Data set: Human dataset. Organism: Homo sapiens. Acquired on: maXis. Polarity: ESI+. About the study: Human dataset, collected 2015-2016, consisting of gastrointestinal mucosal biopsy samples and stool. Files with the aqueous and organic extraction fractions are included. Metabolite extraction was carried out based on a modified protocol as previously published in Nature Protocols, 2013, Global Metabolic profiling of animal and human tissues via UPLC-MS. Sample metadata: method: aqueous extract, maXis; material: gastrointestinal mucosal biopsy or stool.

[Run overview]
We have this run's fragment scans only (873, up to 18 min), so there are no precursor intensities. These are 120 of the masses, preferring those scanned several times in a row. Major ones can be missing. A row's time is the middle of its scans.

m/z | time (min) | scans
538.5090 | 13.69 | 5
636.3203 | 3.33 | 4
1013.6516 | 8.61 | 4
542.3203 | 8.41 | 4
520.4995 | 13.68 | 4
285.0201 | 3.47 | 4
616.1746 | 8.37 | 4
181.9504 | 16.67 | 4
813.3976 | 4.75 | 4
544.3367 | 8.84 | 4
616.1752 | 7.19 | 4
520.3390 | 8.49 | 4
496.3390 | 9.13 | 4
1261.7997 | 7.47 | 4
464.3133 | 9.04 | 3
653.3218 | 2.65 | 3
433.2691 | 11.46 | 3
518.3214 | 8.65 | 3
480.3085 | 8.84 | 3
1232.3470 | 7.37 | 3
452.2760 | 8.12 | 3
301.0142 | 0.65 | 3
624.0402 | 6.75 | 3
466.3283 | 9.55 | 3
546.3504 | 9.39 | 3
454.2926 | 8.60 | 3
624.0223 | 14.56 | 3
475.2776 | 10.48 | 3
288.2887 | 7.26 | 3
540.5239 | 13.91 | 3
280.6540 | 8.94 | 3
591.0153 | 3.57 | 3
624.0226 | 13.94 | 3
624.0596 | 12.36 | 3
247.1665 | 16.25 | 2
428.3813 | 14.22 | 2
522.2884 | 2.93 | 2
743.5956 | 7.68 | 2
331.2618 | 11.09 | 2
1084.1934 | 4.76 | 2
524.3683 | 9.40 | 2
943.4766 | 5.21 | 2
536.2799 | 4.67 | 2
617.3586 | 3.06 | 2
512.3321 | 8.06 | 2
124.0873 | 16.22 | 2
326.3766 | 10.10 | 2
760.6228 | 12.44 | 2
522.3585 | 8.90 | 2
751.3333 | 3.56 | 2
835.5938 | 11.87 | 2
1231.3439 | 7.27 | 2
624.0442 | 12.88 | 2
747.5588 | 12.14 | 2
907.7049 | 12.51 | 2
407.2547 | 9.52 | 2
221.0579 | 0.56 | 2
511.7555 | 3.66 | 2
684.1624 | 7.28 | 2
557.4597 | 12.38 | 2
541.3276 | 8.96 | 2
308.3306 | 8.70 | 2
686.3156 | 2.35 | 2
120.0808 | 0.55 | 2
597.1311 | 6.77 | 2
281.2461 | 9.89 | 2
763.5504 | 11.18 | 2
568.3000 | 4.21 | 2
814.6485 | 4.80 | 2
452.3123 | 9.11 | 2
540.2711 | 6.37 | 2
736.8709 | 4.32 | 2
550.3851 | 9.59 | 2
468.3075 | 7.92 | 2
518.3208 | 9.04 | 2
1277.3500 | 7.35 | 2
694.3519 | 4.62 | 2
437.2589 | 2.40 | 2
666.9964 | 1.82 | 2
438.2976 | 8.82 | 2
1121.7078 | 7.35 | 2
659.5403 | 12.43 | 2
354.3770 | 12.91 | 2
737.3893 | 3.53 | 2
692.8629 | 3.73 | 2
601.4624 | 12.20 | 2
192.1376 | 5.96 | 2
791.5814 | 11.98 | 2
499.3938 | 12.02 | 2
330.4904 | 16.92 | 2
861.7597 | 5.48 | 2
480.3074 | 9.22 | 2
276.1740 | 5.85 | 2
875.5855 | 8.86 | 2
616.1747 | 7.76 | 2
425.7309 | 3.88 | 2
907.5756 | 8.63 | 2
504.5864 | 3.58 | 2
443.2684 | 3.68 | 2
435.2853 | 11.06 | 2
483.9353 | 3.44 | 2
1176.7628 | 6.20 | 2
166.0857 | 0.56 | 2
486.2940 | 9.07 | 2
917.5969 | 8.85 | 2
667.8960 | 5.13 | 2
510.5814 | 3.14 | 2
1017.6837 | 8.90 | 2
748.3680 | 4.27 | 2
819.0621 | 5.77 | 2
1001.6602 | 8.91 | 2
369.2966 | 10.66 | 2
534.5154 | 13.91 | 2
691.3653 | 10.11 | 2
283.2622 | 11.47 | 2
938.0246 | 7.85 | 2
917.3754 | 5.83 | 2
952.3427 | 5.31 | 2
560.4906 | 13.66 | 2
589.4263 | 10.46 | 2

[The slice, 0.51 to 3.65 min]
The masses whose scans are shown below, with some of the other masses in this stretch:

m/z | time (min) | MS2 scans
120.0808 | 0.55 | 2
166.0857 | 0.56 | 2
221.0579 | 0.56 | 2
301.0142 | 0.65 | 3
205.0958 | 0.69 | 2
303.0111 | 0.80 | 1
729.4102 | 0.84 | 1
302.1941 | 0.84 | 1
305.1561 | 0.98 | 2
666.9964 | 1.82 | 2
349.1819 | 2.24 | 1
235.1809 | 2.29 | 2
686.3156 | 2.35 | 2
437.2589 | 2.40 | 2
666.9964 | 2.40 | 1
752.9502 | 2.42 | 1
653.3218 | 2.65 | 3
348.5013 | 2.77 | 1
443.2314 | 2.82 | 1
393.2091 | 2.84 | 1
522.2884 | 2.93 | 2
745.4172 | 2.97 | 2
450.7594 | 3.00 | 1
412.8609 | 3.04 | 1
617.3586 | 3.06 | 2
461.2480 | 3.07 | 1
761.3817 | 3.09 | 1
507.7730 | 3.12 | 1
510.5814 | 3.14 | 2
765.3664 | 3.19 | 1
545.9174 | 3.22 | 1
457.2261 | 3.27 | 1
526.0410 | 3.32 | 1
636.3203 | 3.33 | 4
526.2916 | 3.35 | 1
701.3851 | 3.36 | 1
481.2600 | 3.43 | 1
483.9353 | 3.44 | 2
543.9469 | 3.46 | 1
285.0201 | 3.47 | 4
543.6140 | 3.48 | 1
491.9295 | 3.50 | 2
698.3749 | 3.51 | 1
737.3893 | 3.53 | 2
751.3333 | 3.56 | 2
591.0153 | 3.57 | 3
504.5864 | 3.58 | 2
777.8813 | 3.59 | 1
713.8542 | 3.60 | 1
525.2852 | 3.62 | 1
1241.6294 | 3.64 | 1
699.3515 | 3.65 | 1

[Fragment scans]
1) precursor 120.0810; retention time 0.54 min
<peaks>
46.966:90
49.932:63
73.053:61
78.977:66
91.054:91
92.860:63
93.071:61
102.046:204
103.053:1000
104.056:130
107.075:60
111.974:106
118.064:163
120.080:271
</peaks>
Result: Ion formula C8H10N+; adduct and structure open. A better scan would help confirm this. Confidence 0.98.
Peak assignments: 91.054 C7H7+ (CH3N lost); 102.046 C8H6+•; 103.053 C8H7+ (NH3 lost)

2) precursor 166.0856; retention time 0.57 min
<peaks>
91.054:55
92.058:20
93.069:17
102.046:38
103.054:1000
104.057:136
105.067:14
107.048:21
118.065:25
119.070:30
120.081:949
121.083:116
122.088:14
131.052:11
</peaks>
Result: Tentatively Phenylalanine, NC(Cc1ccccc1)C(=O)O (C9H11NO2, [M+H]+). Confidence 0.67.
Peak assignments: 91.054 C7H7+ (C2H5NO2 lost); 103.054 C8H7+ (CH5NO2 lost)
Ranked candidates for C9H11NO2 [M+H]+: Phenylalanine, NC(Cc1ccccc1)C(=O)O: 67%; none of these: 33%

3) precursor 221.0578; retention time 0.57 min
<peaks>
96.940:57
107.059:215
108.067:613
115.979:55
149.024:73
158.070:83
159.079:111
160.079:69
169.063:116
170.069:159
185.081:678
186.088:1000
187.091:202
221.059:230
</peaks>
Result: Ion C10H10ClN4+, likely [M+H]+ of C10H9ClN4; structure open. A better scan would help confirm this. Confidence 0.76.
Peak assignments: 107.059 C6H7N2+; 108.067 C6H8N2+•; 158.070 C9H8N3+ (CH2ClN lost); 159.079 C9H9N3+•; 169.063 C10H7N3+•; 185.081 C10H9N4+ (HCl lost); 221.059 C10H10ClN4+ precursor

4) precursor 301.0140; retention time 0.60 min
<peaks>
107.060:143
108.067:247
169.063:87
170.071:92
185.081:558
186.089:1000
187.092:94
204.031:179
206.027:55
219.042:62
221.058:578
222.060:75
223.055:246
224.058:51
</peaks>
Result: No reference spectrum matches. Formula candidates: C10H10ClN4O3S+ 0.08. Mass differences fit SO3 to 221.058. Small ions: 107.060 C6H7N2+.

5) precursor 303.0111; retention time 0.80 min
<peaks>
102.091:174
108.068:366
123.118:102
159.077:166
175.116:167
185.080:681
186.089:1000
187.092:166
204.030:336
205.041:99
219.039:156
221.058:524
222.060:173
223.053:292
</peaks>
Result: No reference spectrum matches. No confident formula. Mass differences fit SO3 to 223.053. Small ions: 102.091 C5H12NO+.

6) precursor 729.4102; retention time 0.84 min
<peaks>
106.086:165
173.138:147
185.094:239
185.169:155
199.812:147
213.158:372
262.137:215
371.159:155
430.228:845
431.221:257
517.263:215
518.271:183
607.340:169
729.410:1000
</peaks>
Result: Ion C32H57N8O11+, likely [M+H]+ of C32H56N8O11; structure open. A better scan would help confirm this. Confidence 0.70.
Peak assignments: 106.086 C4H12NO2+; 173.138 C7H17N4O+; 185.094 C11H11N3+•; 213.158 C11H21N2O2+; 517.263 C25H41O11+; 729.410 C32H57N8O11+ precursor
Ranked candidates for C32H56N8O11 [M+H]+: CC(C)CC(NC(=O)C(N)C(C)C)C(=O)NC(CO)C(=O)N1CCCC1C(=O)NC(C)C(=O)NC(CC(=O)O)C(=O)NC(CCCCN)C(=O)O: 26%; none of these: 74%

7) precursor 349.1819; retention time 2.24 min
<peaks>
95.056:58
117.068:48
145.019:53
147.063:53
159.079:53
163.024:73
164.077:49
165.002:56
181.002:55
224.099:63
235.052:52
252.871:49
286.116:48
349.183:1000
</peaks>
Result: Tentative composition C14H30NaO8+. Another ion of the same compound would help confirm this.

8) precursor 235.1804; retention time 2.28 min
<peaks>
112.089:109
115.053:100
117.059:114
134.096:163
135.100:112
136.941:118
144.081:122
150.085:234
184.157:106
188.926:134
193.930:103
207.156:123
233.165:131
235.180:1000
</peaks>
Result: Tentative composition C14H23N2O+. A better scan would help confirm this.

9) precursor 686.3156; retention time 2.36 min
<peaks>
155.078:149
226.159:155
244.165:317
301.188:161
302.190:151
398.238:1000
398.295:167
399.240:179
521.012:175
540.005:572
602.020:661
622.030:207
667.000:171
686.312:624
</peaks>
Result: Ion formula C29H48N7O10S+; adduct and structure open. A better scan would help confirm this.

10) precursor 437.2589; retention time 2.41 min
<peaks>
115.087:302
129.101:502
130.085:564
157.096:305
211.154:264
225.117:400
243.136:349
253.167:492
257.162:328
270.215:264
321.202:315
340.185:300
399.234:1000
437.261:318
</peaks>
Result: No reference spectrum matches. No confident formula. Small ions: 115.087 C5H11N2O+.

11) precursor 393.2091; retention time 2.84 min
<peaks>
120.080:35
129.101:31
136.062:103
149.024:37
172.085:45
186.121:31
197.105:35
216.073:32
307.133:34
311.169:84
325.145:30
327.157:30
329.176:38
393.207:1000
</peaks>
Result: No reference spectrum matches. No confident formula. Mass differences fit C5H8 to 325.145.

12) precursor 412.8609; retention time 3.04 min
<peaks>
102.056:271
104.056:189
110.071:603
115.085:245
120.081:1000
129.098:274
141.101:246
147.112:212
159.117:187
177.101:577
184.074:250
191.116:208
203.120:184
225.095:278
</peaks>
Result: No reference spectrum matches. No confident formula. Small ions: 159.117 C12H15+, 115.085 C5H11N2O+.

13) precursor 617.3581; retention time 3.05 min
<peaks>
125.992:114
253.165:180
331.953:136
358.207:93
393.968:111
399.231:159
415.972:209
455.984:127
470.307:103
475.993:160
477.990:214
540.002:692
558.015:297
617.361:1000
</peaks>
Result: Ion C26H49N8O9+, likely [M+H]+ of C26H48N8O9; structure open. Much of the strong signal is not assigned to this ion.

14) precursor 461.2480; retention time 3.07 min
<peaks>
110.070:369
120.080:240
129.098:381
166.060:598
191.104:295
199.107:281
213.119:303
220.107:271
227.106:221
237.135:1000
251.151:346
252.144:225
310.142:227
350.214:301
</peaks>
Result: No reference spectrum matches. No confident formula. Small ions: 110.070 C5H8N3+.

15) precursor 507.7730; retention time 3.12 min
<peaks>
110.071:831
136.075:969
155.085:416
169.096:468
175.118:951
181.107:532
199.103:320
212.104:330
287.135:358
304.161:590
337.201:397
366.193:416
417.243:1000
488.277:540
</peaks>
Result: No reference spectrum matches. No confident formula. Small ions: 155.085 C12H11+, 136.075 C8H10NO+.

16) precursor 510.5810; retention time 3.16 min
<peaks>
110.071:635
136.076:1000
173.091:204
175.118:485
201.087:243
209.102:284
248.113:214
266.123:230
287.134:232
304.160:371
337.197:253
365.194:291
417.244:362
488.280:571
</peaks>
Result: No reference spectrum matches. No confident formula. Small ions: 173.091 C7H13N2O3+, 136.076 C8H10NO+.

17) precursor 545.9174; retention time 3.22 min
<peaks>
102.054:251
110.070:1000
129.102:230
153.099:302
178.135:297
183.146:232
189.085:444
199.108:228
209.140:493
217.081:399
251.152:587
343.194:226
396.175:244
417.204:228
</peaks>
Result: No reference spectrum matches. No confident formula. Small ions: 110.070 C5H8N3+, 102.054 C4H8NO2+.

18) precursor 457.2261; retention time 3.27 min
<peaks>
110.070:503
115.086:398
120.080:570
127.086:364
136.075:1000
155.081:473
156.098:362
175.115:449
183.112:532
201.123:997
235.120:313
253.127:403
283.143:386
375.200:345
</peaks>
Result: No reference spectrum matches. No confident formula. Small ions: 115.086 C5H11N2O+.

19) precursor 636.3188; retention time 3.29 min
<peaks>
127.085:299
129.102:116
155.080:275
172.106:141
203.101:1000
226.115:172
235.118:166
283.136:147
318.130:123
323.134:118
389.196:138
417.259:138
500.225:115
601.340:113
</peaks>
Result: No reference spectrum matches. No confident formula.

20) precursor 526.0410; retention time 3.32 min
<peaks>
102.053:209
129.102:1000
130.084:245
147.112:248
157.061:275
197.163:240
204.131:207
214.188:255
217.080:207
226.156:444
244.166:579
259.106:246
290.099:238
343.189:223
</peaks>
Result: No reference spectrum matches. No confident formula. Small ions: 147.112 C6H15N2O2+.

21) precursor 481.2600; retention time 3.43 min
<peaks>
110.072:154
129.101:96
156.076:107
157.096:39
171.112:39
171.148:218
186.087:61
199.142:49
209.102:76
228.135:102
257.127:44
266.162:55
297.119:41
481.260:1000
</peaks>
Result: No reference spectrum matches. No confident formula.

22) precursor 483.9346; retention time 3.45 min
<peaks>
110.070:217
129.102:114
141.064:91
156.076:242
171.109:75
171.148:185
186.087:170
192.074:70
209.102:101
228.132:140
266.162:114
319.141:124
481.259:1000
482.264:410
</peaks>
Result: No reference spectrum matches. No confident formula. Small ions: 110.070 C5H8N3+.

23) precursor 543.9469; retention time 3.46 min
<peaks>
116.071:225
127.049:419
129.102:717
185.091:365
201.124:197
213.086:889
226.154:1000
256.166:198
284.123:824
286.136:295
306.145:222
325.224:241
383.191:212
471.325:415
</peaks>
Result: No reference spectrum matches. No confident formula. Small ions: 127.049 C5H7N2O2+, 116.071 C5H10NO2+.

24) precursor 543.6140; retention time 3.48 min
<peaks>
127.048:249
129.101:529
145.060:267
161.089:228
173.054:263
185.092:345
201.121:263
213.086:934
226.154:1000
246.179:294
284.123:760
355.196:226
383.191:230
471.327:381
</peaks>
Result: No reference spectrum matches. No confident formula. Small ions: 173.054 C6H9N2O4+, 145.060 C5H9N2O3+.

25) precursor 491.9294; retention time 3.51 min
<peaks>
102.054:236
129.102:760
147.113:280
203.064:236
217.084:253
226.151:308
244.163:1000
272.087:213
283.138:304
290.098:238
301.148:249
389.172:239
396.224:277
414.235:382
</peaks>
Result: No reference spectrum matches. No confident formula. Small ions: 102.054 C4H8NO2+.

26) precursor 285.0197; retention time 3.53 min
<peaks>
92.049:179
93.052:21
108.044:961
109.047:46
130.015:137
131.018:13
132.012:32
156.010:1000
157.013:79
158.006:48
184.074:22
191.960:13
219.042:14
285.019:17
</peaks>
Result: Likely Sulfachloropyridazine, Nc1ccc(S(=O)(=O)Nc2ccc(Cl)nn2)cc1 (C10H9ClN4O2S, [M+H]+). Confidence 0.78. Class: Benzene and substituted derivatives.
Peak assignments: 92.049 C6H6N+ (piece *c1ccc(N)cc1); 108.044 C6H6NO+; 156.010 C6H6NO2S+ (piece *S(=O)(=O)c1ccc(N)cc1); 285.019 C10H10ClN4O2S+ precursor
Ranked candidates for C10H9ClN4O2S [M+H]+: Sulfachloropyridazine, Nc1ccc(S(=O)(=O)Nc2ccc(Cl)nn2)cc1: 78%; Sulfaclozine, Nc1ccc(S(=O)(=O)Nc2cncc(Cl)n2)cc1: 4%; none of these: 18%

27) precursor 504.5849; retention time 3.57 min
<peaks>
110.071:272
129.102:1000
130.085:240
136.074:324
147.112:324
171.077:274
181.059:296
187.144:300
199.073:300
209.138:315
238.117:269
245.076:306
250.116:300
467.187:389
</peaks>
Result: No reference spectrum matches. No confident formula. Small ions: 147.112 C6H15N2O2+.

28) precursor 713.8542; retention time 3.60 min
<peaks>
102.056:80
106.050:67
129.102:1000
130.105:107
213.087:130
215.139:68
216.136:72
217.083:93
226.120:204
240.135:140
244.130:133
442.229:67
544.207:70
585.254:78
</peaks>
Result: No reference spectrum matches. No confident formula. Small ions: 106.050 C3H8NO3+.

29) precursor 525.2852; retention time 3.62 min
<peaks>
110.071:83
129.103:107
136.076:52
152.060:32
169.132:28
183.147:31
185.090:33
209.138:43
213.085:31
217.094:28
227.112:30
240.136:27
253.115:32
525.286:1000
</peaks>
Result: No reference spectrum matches. No confident formula. Small ions: 136.076 C8H10NO+, 110.071 C5H8N3+.

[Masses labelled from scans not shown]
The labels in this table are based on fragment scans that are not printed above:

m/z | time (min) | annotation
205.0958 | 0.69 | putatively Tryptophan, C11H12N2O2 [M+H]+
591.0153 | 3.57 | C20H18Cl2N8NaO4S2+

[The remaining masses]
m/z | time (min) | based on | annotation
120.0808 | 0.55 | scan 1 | probably C8H10N+
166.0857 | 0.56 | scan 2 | tentatively Phenylalanine, C9H11NO2 [M+H]+
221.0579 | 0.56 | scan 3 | probably C10H9ClN4 [M+H]+
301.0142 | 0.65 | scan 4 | unknown
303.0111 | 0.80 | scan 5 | unknown
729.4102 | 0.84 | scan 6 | probably C32H56N8O11 [M+H]+
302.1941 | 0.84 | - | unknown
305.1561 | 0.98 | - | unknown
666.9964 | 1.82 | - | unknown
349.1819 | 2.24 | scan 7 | tentatively C14H30NaO8+
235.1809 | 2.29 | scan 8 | tentatively C14H23N2O+
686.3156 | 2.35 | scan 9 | probably C29H48N7O10S+
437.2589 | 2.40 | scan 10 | unknown
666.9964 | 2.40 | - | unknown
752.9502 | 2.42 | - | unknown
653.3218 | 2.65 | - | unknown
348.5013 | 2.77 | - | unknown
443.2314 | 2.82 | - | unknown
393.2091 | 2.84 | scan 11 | unknown
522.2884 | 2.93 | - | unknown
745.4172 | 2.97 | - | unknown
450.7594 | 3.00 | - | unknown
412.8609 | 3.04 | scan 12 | unknown
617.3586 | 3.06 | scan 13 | probably C26H48N8O9 [M+H]+ (the spectrum may be mixed)
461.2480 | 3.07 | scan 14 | unknown
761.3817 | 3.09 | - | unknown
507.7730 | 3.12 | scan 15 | unknown
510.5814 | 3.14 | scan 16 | unknown
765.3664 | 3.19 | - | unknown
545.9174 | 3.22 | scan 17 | unknown
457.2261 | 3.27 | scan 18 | unknown
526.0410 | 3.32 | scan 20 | unknown
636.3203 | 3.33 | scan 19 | unknown
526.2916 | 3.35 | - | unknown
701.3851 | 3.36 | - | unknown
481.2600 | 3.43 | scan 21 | unknown
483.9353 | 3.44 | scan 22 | unknown
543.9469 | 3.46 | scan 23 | unknown
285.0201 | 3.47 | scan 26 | likely Sulfachloropyridazine, C10H9ClN4O2S [M+H]+, often an added standard
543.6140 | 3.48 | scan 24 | unknown
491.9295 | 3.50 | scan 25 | unknown
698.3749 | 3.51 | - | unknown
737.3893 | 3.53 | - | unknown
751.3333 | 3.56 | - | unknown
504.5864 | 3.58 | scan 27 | unknown
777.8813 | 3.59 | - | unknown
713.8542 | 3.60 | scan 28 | unknown
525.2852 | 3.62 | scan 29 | unknown
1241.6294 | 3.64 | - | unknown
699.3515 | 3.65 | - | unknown